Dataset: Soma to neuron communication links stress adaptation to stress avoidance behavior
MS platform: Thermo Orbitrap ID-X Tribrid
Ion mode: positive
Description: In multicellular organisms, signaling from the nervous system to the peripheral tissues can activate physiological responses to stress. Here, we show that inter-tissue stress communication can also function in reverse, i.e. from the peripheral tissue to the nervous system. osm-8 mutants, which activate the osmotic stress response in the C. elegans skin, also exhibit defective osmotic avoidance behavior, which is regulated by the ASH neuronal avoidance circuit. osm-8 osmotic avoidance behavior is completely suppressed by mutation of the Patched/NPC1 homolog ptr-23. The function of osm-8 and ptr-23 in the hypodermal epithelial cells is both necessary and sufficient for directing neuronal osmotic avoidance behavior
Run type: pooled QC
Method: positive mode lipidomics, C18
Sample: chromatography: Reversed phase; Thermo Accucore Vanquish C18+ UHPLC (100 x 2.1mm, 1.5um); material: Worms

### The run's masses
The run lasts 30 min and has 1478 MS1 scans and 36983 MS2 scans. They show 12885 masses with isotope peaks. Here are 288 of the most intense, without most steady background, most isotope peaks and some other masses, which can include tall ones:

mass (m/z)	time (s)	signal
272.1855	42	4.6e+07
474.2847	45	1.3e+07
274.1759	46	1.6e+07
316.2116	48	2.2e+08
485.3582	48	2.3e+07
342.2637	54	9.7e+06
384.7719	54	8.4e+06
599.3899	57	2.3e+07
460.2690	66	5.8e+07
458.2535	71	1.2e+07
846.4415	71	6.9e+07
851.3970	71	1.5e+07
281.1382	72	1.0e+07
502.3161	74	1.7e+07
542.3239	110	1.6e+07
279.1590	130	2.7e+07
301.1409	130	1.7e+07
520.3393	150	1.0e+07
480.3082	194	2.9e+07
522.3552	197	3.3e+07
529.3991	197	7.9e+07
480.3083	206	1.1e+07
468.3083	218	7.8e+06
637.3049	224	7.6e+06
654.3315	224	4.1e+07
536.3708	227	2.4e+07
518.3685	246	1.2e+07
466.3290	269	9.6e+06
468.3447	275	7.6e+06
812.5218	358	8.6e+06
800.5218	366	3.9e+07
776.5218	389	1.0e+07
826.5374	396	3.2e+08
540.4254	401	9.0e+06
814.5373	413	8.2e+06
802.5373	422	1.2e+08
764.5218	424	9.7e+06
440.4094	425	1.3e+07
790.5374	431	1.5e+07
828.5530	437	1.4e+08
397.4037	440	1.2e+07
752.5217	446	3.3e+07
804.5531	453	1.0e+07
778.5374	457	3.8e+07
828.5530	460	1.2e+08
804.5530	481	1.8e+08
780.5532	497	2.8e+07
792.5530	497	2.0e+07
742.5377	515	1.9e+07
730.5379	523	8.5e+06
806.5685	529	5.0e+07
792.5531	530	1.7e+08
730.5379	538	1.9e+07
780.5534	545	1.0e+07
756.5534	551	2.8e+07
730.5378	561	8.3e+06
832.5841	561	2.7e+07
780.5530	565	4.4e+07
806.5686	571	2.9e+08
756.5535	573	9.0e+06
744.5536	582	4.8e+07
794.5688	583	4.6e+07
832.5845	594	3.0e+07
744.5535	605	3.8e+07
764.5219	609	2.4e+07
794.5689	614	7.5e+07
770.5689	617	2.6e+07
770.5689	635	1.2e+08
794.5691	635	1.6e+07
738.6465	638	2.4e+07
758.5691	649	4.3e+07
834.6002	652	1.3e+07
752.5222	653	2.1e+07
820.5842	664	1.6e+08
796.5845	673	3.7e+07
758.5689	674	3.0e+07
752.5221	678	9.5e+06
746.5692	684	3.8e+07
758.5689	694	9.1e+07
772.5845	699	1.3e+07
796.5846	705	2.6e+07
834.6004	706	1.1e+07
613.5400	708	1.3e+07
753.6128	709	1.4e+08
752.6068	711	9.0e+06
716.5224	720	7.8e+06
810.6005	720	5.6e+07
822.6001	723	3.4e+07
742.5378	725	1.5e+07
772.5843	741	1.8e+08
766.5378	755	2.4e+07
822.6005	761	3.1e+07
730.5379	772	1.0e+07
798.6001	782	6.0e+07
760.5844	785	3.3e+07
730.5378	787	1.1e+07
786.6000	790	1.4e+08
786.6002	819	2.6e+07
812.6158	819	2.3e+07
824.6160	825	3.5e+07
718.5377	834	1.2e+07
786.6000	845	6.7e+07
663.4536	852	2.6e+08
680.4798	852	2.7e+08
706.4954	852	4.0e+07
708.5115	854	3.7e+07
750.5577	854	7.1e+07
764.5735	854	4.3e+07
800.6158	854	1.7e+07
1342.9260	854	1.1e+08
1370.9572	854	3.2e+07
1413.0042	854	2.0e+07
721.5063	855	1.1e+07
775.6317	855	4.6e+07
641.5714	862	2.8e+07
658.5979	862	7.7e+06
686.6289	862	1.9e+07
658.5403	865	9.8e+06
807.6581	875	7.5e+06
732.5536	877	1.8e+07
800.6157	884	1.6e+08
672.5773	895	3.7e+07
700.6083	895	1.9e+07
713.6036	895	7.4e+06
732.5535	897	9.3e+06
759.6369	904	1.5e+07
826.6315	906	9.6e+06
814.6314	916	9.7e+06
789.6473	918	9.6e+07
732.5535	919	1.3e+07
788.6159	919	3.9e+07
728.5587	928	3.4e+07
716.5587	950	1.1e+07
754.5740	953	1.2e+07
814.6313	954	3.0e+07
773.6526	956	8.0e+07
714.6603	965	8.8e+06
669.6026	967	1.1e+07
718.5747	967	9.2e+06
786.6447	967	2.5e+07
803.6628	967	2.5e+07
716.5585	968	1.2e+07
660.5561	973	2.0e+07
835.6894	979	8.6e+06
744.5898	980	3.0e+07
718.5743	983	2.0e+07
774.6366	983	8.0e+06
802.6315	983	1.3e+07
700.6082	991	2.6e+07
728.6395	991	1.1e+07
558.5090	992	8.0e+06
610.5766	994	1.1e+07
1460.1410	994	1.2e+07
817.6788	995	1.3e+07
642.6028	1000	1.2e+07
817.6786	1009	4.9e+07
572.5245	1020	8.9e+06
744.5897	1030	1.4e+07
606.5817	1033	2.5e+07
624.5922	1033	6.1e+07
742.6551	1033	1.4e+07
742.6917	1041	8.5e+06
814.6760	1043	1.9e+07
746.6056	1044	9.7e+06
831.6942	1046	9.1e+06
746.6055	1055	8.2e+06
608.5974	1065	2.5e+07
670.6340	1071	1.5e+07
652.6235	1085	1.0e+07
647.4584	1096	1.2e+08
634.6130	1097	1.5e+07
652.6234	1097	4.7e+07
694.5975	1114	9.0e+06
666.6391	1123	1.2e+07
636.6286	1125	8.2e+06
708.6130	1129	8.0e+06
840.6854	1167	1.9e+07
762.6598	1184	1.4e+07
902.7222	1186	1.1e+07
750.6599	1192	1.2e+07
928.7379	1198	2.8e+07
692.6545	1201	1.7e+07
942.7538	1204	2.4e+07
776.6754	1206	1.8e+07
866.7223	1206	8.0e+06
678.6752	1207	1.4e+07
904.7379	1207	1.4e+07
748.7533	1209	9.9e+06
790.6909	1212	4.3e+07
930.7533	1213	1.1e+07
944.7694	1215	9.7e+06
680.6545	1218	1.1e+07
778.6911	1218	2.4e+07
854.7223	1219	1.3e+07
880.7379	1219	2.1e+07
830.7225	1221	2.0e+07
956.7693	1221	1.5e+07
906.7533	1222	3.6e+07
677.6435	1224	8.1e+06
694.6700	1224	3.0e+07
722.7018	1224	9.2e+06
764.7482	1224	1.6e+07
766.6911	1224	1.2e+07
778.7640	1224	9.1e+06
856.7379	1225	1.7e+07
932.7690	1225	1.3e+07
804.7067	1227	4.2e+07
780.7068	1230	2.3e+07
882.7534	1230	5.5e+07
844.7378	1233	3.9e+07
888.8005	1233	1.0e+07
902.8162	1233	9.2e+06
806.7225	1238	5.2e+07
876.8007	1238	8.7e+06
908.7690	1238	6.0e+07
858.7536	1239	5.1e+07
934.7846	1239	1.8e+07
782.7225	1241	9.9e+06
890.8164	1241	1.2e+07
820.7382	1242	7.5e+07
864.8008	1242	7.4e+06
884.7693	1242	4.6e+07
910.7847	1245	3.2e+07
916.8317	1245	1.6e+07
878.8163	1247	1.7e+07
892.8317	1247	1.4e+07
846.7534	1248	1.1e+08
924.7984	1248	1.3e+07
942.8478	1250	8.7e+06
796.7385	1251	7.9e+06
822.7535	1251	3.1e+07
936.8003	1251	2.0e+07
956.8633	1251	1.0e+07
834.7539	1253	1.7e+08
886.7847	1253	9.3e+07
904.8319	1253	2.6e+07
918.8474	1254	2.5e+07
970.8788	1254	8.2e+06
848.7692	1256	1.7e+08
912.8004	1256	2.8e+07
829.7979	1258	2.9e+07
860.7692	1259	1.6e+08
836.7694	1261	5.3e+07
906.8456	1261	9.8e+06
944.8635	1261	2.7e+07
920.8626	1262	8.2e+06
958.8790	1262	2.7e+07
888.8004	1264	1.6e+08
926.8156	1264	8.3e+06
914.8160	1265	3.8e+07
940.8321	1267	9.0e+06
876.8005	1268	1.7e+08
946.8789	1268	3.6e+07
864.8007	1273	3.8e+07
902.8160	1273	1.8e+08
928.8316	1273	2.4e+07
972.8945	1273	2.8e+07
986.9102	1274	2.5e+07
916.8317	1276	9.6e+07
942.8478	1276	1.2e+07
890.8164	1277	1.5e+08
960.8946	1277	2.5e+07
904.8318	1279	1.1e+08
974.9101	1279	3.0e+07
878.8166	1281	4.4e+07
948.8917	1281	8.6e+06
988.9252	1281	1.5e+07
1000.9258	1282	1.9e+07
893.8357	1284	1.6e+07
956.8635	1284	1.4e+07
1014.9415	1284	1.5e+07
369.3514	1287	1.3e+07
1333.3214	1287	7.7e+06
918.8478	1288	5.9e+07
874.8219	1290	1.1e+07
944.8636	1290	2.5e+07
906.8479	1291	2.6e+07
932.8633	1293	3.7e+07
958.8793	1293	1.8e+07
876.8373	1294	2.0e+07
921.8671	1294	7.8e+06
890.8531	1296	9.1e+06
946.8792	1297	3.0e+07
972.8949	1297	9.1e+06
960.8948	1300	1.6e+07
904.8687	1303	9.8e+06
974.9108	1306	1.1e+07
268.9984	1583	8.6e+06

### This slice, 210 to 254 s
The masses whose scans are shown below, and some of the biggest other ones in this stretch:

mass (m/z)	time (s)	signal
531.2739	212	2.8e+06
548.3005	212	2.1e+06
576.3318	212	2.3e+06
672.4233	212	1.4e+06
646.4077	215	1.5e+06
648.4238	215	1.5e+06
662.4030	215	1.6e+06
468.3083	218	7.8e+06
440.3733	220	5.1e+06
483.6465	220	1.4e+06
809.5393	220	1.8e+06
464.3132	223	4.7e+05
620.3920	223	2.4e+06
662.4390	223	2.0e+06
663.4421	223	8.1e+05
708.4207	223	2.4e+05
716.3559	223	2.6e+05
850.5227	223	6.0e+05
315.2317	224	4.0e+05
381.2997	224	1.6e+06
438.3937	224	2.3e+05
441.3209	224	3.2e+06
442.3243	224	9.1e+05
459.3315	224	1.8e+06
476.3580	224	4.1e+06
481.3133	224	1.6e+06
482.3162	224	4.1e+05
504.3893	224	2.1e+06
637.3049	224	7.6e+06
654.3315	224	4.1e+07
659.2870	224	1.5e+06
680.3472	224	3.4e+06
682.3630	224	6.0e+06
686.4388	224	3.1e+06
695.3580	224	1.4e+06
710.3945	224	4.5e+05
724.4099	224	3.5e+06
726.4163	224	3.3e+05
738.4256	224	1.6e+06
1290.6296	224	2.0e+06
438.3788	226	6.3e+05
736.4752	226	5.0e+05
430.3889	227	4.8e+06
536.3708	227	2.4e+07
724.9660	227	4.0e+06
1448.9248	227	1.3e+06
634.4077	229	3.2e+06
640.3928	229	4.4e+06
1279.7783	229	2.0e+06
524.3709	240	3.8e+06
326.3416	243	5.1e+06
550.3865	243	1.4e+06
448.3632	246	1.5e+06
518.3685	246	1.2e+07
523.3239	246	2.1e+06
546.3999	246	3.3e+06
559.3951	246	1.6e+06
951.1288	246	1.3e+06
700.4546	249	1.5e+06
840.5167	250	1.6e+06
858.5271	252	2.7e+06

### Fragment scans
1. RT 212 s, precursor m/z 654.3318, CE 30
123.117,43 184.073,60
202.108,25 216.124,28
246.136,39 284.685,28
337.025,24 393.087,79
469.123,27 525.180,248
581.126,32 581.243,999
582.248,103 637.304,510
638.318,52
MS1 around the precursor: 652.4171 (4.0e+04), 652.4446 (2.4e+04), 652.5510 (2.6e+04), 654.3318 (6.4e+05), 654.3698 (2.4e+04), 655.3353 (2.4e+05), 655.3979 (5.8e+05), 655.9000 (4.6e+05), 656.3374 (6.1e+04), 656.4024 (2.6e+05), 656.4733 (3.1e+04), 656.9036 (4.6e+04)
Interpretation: Tentatively CC(C)(C)c1ccc(OP2(=O)OCC3(CO2)COP(=O)(Oc2ccc(C(C)(C)C)cc2C(C)(C)C)OC3)c(C(C)(C)C)c1 or a related isomer (C33H50O8P2, [M+NH4]+). A better scan would help confirm this.
Peak formulas, by exact mass:
  123.117 C9H15+
  184.073 C5H15NO4P+
  525.180 C25H35O8P2+ (loss of C8H19N)
  581.243 C29H43O8P2+ (loss of C4H11N)
  637.304 C33H51O8P2+ (loss of NH3)
Possible structures for C33H50O8P2 [M+NH4]+ (probability):
  CC(C)(C)c1ccc(OP2(=O)OCC3(CO2)COP(=O)(Oc2ccc(C(C)(C)C)cc2C(C)(C)C)OC3)c(C(C)(C)C)c1 0.36
  CC(C)(C)c1cccc(C(C)(C)C)c1OP1(=O)OCC2(CO1)COP(=O)(Oc1c(C(C)(C)C)cccc1C(C)(C)C)OC2 (in silico) 0.05
  not listed 0.59

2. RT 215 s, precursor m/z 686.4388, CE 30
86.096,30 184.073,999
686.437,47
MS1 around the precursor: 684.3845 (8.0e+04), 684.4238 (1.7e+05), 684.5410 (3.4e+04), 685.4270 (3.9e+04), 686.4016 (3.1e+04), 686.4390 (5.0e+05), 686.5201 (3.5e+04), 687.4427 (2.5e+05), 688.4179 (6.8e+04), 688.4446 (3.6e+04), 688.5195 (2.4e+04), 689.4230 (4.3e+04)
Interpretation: Probably PS O-30:4, C36H64NO9P, as [M+H]+.
Peak formulas, by exact mass:
  184.073 C5H15NO4P+
  686.437 C36H65NO9P+ (precursor)

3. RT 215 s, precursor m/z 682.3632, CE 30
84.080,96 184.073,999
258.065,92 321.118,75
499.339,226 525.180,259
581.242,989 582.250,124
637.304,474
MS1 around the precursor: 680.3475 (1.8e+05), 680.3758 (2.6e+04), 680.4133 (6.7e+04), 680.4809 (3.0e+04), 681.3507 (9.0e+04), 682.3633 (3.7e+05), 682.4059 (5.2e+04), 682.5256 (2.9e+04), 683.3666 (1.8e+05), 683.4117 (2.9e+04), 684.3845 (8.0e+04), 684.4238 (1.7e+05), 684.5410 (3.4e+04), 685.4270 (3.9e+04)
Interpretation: Neutral losses: C2H7N to 637.304. Candidate ion formulas, none certain: C44H48N3O4+, score 0.15. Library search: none.

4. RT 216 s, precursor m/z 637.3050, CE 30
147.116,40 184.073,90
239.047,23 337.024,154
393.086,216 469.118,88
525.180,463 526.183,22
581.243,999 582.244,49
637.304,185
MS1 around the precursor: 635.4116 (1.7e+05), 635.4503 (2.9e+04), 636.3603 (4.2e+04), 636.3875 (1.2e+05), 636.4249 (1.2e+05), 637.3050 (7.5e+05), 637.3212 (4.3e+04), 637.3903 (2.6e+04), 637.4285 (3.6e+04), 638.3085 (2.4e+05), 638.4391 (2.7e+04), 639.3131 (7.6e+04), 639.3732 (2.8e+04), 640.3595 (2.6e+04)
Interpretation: Comes out with scan 1, and together they fit one molecule, C33H50O8P2, as [M+NH4]+ there and [M+H]+ here. That would make the ion C33H51O8P2+.
Peak formulas, by exact mass:
  147.116 C11H15+
  337.024 C11H15O8P2+
  393.086 C15H23O8P2+
  469.118 C21H27O8P2+ (loss of C12H24)
  525.180 C25H35O8P2+ (loss of C8H16)
  581.243 C29H43O8P2+ (loss of C4H8)
  637.304 C33H51O8P2+ (precursor)
Possible structures for C33H50O8P2 [M+H]+ (probability):
  CC(C)(C)c1ccc(OP2(=O)OCC3(CO2)COP(=O)(Oc2ccc(C(C)(C)C)cc2C(C)(C)C)OC3)c(C(C)(C)C)c1 0.47
  not listed 0.53

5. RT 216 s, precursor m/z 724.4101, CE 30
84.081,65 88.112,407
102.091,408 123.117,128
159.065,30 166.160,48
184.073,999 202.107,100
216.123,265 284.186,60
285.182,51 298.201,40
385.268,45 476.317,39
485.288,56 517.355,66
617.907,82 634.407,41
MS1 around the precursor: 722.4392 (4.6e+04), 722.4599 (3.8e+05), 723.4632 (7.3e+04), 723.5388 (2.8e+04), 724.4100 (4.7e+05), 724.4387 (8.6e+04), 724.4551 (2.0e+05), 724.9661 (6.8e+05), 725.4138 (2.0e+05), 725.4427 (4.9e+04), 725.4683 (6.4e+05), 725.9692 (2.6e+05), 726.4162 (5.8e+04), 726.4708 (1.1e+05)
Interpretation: Fragments with one fitting formula: 123.117 C9H15+, 102.091 C5H12NO+, 88.112 C5H14N+, 84.081 C5H10N+. No formula scored well. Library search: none. The spectrum may be mixed.

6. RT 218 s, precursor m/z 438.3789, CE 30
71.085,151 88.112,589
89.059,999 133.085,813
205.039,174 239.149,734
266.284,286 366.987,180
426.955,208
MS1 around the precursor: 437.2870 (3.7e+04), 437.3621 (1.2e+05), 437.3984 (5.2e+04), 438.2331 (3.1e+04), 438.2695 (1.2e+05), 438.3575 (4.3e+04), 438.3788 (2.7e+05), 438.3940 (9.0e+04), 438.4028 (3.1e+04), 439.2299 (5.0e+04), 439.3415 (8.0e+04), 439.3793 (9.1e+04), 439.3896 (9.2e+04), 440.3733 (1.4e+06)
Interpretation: Ion formula C23H52NO6+; adduct and structure open. Likely class: Organooxygen compounds.
Peak formulas, by exact mass:
  71.085 C5H11+
  239.149 C10H23O6+ (loss of C13H29N)

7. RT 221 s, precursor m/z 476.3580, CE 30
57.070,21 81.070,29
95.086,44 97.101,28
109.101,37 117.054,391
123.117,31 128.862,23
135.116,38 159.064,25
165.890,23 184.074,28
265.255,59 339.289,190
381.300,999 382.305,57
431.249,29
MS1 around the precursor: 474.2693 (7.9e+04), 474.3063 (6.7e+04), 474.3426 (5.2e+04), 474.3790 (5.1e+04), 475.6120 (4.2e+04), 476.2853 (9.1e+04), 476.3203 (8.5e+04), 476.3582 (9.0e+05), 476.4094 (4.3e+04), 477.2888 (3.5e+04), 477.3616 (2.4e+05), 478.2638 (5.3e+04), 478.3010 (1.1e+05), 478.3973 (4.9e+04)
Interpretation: C25H50NO7+; most likely C25H46O7 as [M+NH4]+. No structure assigned.
Peak formulas, by exact mass:
  95.086 C7H11+
  117.054 C5H9O3+
  339.289 C21H39O3+ (loss of C4H11NO4)
  381.300 C23H41O4+
Possible structures for C25H46O7 [M+NH4]+ (probability):
  CCCCCCCCCCCCCCCC(CC(=O)OC(CO)COC(C)=O)OC(C)=O 0.09
  not listed 0.91

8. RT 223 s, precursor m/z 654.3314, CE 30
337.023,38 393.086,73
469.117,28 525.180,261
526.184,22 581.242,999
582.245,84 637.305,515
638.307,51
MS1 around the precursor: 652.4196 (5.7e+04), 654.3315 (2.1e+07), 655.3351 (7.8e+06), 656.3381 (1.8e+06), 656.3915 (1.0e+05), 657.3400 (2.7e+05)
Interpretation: Tentatively CC(C)(C)c1ccc(OP2(=O)OCC3(CO2)COP(=O)(Oc2ccc(C(C)(C)C)cc2C(C)(C)C)OC3)c(C(C)(C)C)c1 or a related isomer (C33H50O8P2, [M+NH4]+). A better scan would help confirm this.
Peak formulas, by exact mass:
  393.086 C15H23O8P2+
  525.180 C25H35O8P2+ (loss of C8H19N)
  581.242 C29H43O8P2+ (loss of C4H11N)
  637.305 C33H51O8P2+ (loss of NH3)
Possible structures for C33H50O8P2 [M+NH4]+ (probability):
  CC(C)(C)c1ccc(OP2(=O)OCC3(CO2)COP(=O)(Oc2ccc(C(C)(C)C)cc2C(C)(C)C)OC3)c(C(C)(C)C)c1 0.32
  CC(C)(C)c1cccc(C(C)(C)C)c1OP1(=O)OCC2(CO1)COP(=O)(Oc1c(C(C)(C)C)cccc1C(C)(C)C)OC2 (in silico) 0.04
  not listed 0.64

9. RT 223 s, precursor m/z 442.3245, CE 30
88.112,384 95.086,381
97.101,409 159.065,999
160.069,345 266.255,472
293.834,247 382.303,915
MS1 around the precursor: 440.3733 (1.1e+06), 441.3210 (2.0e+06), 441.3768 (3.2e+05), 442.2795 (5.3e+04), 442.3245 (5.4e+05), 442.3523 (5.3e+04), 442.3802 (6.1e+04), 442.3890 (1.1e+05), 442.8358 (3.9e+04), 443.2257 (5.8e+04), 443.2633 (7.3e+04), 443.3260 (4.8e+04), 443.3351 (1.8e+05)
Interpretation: Ion formula C25H45O6+; adduct and structure open. The selected precursor is its M+1 isotope peak.

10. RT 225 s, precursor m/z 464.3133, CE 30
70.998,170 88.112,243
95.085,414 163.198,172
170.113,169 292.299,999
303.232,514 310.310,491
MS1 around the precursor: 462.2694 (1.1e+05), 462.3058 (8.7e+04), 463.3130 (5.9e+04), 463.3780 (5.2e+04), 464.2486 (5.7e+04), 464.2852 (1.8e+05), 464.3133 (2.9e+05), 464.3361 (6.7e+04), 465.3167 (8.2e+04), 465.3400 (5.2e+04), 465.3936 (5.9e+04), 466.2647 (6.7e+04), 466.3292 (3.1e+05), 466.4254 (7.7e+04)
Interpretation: Probably LPE O-18:2, C23H46NO6P, as [M+H]+. The spectrum may be mixed.
Peak formulas, by exact mass:
  88.112 C5H14N+
  95.085 C7H11+
  292.299 C20H38N+ (loss of C3H9O6P)
  310.310 C20H40NO+ (loss of C3H7O5P)

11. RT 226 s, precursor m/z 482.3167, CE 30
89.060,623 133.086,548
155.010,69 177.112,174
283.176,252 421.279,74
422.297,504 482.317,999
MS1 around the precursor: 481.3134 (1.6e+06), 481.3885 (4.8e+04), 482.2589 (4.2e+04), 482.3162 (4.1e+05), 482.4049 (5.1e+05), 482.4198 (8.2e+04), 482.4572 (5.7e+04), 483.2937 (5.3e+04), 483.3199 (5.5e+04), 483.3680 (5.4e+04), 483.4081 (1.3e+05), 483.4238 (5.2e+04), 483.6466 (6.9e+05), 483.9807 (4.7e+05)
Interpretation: C25H46NaO7+; most likely C25H46O7 as [M+Na]+. No structure assigned. The selected precursor is its M+1 isotope peak. The spectrum may be mixed.

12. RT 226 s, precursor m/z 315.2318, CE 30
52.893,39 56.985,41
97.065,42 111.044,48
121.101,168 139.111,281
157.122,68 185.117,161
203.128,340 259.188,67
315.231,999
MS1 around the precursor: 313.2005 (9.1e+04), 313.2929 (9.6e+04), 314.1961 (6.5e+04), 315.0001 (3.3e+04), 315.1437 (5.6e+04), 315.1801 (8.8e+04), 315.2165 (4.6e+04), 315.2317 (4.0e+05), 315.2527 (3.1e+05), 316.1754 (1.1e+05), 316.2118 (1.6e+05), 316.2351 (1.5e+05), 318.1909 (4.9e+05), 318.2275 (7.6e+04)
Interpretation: Ion formula probably C21H31O2+. The spectrum may be mixed.

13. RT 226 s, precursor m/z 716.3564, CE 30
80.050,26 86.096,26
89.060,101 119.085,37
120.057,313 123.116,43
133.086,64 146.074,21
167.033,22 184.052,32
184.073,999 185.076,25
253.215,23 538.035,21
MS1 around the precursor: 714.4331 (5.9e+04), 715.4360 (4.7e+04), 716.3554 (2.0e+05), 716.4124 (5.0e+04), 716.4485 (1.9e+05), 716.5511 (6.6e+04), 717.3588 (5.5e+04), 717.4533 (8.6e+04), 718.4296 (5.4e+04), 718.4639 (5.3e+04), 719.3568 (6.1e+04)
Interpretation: Fragments with one fitting formula: 133.086 C6H13O3+, 89.060 C4H9O2+. No formula scored well. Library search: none. The spectrum may be mixed.

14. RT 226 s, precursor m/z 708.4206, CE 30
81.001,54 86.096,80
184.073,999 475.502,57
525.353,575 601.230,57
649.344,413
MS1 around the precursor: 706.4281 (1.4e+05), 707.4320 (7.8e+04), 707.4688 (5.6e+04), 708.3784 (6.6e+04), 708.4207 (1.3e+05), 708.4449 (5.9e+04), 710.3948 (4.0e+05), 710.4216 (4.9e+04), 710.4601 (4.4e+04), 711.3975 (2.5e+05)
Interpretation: Comes out with scan 2, and together they fit one molecule, C36H64NO9P, as [M+H]+ there and [M+Na]+ here. That would make the ion C36H64NNaO9P+.
Peak formulas, by exact mass:
  86.096 C5H12N+

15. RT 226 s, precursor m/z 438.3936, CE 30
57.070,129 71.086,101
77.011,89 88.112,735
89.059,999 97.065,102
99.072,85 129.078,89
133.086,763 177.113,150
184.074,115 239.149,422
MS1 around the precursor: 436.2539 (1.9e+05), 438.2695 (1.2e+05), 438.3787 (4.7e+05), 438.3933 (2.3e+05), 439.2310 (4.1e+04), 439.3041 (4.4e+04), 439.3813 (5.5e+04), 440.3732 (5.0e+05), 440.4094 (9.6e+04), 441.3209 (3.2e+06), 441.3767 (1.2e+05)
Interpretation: Fragments with one fitting formula: 133.086 C6H13O3+, 97.065 C6H9O+, 89.059 C4H9O2+, 88.112 C5H14N+, 71.086 C5H11+, 57.070 C4H9+. No formula scored well. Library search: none. The spectrum may be mixed.

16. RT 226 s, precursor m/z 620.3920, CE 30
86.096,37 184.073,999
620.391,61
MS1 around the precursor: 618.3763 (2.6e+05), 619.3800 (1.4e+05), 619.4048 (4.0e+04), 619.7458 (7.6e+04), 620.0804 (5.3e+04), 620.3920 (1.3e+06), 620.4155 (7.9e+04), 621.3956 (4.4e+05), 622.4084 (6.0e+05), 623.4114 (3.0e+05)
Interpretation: Ion formula C31H59NO9P+; adduct and structure open. Likely class: Glycerophospholipids.
Peak formulas, by exact mass:
  184.073 C5H15NO4P+
  620.391 C31H59NO9P+ (precursor)

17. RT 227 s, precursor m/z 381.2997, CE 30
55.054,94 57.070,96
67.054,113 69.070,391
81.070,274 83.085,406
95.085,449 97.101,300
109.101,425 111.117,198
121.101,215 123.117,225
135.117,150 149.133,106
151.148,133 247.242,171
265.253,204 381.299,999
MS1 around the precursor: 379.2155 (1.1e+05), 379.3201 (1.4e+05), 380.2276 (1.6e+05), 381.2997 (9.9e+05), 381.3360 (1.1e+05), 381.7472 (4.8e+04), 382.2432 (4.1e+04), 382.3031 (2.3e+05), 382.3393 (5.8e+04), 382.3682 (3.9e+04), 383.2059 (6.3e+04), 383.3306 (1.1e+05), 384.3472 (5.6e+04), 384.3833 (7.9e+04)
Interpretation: Elutes with scan 7, which has this ion among its fragments, so it may be a piece formed before the scan. Going by this scan only: Ion formula C23H41O4+; adduct and structure open. Likely class: Glycerolipids.
Peak formulas, by exact mass:
  55.054 C4H7+
  57.070 C4H9+
  67.054 C5H7+
  69.070 C5H9+
  81.070 C6H9+
  83.085 C6H11+
  95.085 C7H11+
  97.101 C7H13+
  109.101 C8H13+
  111.117 C8H15+
  121.101 C9H13+
  123.117 C9H15+
  135.117 C10H15+
  149.133 C11H17+
  151.148 C11H19+
  247.242 C18H31+ (loss of C5H10O4)
  265.253 C18H33O+ (loss of C5H8O3)
  381.299 C23H41O4+ (precursor)

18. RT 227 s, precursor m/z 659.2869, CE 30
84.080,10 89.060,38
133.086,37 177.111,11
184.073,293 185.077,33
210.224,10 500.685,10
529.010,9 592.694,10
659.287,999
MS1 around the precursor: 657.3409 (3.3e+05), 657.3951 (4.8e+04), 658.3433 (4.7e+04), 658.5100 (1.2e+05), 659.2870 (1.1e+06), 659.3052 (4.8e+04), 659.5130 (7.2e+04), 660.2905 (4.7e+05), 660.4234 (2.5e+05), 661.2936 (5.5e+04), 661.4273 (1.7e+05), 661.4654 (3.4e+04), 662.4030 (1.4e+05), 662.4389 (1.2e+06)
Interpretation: This mass peaks at the same time as that of scan 1, and together they fit one molecule, C33H50O8P2, as [M+NH4]+ there and [M+Na]+ here. Going by this scan only: Fragments with one fitting formula: 133.086 C6H13O3+, 89.060 C4H9O2+. No formula scored well. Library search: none.

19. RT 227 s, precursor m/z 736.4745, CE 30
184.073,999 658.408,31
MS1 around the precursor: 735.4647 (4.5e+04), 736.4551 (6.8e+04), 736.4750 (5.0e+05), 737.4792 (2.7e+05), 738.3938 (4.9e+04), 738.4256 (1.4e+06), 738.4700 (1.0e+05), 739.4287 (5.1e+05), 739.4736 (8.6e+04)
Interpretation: Candidate ion formulas, none certain: C39H66N3O10+, score 0.17. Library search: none.

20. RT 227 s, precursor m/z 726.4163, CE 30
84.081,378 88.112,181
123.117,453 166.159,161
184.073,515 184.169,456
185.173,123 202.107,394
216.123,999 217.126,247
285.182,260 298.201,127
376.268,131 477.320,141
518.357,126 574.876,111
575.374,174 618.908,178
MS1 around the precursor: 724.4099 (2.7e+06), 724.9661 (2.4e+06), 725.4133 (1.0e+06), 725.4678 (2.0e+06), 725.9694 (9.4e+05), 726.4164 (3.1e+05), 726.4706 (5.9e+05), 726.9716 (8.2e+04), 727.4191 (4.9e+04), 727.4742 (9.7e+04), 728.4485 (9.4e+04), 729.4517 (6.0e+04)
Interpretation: Fragments with one fitting formula: 166.159 C11H20N+, 123.117 C9H15+, 88.112 C5H14N+, 84.081 C5H10N+. No formula scored well. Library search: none. The spectrum may be mixed.

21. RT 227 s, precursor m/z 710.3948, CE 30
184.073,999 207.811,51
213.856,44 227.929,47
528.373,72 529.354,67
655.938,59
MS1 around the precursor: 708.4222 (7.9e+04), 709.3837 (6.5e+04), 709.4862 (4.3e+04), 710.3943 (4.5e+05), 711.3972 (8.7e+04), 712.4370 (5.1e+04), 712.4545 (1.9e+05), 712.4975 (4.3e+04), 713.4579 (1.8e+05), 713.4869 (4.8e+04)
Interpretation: No formula scored well. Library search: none.

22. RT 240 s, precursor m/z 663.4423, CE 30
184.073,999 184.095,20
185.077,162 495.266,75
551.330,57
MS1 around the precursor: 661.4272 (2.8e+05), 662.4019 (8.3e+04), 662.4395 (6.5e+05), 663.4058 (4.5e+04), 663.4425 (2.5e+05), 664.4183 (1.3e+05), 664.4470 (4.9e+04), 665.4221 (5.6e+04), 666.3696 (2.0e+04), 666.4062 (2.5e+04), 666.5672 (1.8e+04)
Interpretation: A weak lead: PS O-28:2, C34H64NO9P, [M+H]+. The selected precursor is its M+1 isotope peak.

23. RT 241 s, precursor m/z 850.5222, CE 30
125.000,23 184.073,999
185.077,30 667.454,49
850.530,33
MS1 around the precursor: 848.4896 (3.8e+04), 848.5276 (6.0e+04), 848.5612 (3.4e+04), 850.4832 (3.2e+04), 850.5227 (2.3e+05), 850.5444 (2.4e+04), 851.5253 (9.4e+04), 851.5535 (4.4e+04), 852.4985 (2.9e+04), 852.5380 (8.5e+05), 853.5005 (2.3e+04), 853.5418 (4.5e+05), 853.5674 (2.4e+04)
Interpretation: Ion formula probably C46H77NO11P+.
Peak formulas, by exact mass:
  184.073 C5H15NO4P+
  850.530 C46H77NO11P+ (precursor)

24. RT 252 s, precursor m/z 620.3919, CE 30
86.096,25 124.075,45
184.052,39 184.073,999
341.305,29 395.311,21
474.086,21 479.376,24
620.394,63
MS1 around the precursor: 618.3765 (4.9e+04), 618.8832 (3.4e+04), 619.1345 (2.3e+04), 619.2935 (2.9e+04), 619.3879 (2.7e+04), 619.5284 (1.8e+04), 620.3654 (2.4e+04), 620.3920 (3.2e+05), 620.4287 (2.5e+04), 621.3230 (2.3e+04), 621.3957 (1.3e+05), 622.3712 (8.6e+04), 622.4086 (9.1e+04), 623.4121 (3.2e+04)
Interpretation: Ion formula C31H59NO9P+; adduct and structure open. Likely class: Glycerophospholipids.
Peak formulas, by exact mass:
  124.075 C7H10NO+
  184.073 C5H15NO4P+
  620.394 C31H59NO9P+ (precursor)

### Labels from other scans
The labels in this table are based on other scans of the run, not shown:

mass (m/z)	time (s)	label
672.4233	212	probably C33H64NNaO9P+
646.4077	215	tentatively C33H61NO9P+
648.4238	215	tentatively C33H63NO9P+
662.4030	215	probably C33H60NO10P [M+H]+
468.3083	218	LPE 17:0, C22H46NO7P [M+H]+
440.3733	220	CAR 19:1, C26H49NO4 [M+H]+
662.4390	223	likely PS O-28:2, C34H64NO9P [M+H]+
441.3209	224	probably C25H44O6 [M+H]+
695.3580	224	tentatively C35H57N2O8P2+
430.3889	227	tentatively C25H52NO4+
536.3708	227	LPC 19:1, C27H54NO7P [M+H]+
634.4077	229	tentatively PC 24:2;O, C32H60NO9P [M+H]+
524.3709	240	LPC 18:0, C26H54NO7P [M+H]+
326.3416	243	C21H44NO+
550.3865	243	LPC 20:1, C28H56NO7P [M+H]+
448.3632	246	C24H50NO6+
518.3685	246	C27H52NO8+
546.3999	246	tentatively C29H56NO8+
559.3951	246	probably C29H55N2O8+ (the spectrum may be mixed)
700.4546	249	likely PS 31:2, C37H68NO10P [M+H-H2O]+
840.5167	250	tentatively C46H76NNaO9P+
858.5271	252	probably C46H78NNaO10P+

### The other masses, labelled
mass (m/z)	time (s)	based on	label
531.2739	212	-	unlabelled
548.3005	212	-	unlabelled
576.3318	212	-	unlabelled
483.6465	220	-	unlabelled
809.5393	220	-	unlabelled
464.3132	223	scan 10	likely LPE O-18:2, C23H46NO6P [M+H]+ (the spectrum may be mixed)
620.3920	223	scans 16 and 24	C31H59NO9P+
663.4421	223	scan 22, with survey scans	probably an isotope peak of 662.4390
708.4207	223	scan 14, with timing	probably [M+Na]+ of the molecule that gives 686.4388 (likely PS O-30:4)
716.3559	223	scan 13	unlabelled
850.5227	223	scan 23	tentatively C46H77NO11P+
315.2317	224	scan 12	tentatively C21H31O2+ (the spectrum may be mixed)
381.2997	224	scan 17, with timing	C23H41O4+, probably an in-source fragment of the molecule that gives 476.3580 (C25H46O7)
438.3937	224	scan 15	unlabelled
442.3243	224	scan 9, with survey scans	probably an isotope peak of 441.3209
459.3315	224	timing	probably [M+H]+ of the molecule that gives 476.3580 (C25H46O7)
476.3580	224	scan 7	probably C25H46O7 [M+NH4]+
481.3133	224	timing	probably [M+Na]+ of the molecule that gives 476.3580 (C25H46O7)
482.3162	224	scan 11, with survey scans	probably an isotope peak of 481.3133
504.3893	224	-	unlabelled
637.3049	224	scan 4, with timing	probably [M+H]+ of the molecule that gives 654.3315 (C33H50O8P2), usually a lab contaminant
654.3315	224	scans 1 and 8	tentatively CC(C)(C)c1ccc(OP2(=O)OCC3(CO2)COP(=O)(Oc2ccc(C(C)(C)C)cc2C(C)(C)C)OC3)c(C(C)(C)C)c1 or an isomer, C33H50O8P2 [M+NH4]+, usually a lab contaminant
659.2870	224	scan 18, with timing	probably [M+Na]+ of the molecule that gives 654.3315 (C33H50O8P2), usually a lab contaminant
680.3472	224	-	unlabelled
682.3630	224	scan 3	unlabelled
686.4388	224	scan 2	likely PS O-30:4, C36H64NO9P [M+H]+
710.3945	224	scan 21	unlabelled
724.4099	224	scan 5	unlabelled
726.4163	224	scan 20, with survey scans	probably an isotope peak of 724.4099
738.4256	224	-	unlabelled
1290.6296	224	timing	probably [2M+NH4]+ of the molecule that gives 654.3315 (C33H50O8P2), usually a lab contaminant
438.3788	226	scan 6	C23H52NO6+
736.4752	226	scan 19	unlabelled
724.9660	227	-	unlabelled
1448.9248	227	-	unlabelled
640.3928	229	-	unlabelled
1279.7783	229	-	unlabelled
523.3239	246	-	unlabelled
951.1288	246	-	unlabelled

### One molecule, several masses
- At 224 s, 2 masses probably come from one molecule, likely PS O-30:4 (C36H64NO9P): 686.4388 [M+H]+ and 708.4207 [M+Na]+.
- At 224 s, 4 masses probably come from one molecule, tentatively CC(C)(C)c1ccc(OP2(=O)OCC3(CO2)COP(=O)(Oc2ccc(C(C)(C)C)cc2C(C)(C)C)OC3)c(C(C)(C)C)c1 or an isomer (C33H50O8P2), usually a lab contaminant: 654.3315 [M+NH4]+, 637.3049 [M+H]+, 659.2870 [M+Na]+ and 1290.6296 [2M+NH4]+.
- At 224 s, 4 masses probably come from one molecule, C25H46O7: 476.3580 [M+NH4]+, 459.3315 [M+H]+, 481.3133 [M+Na]+ and 381.2997 fragment.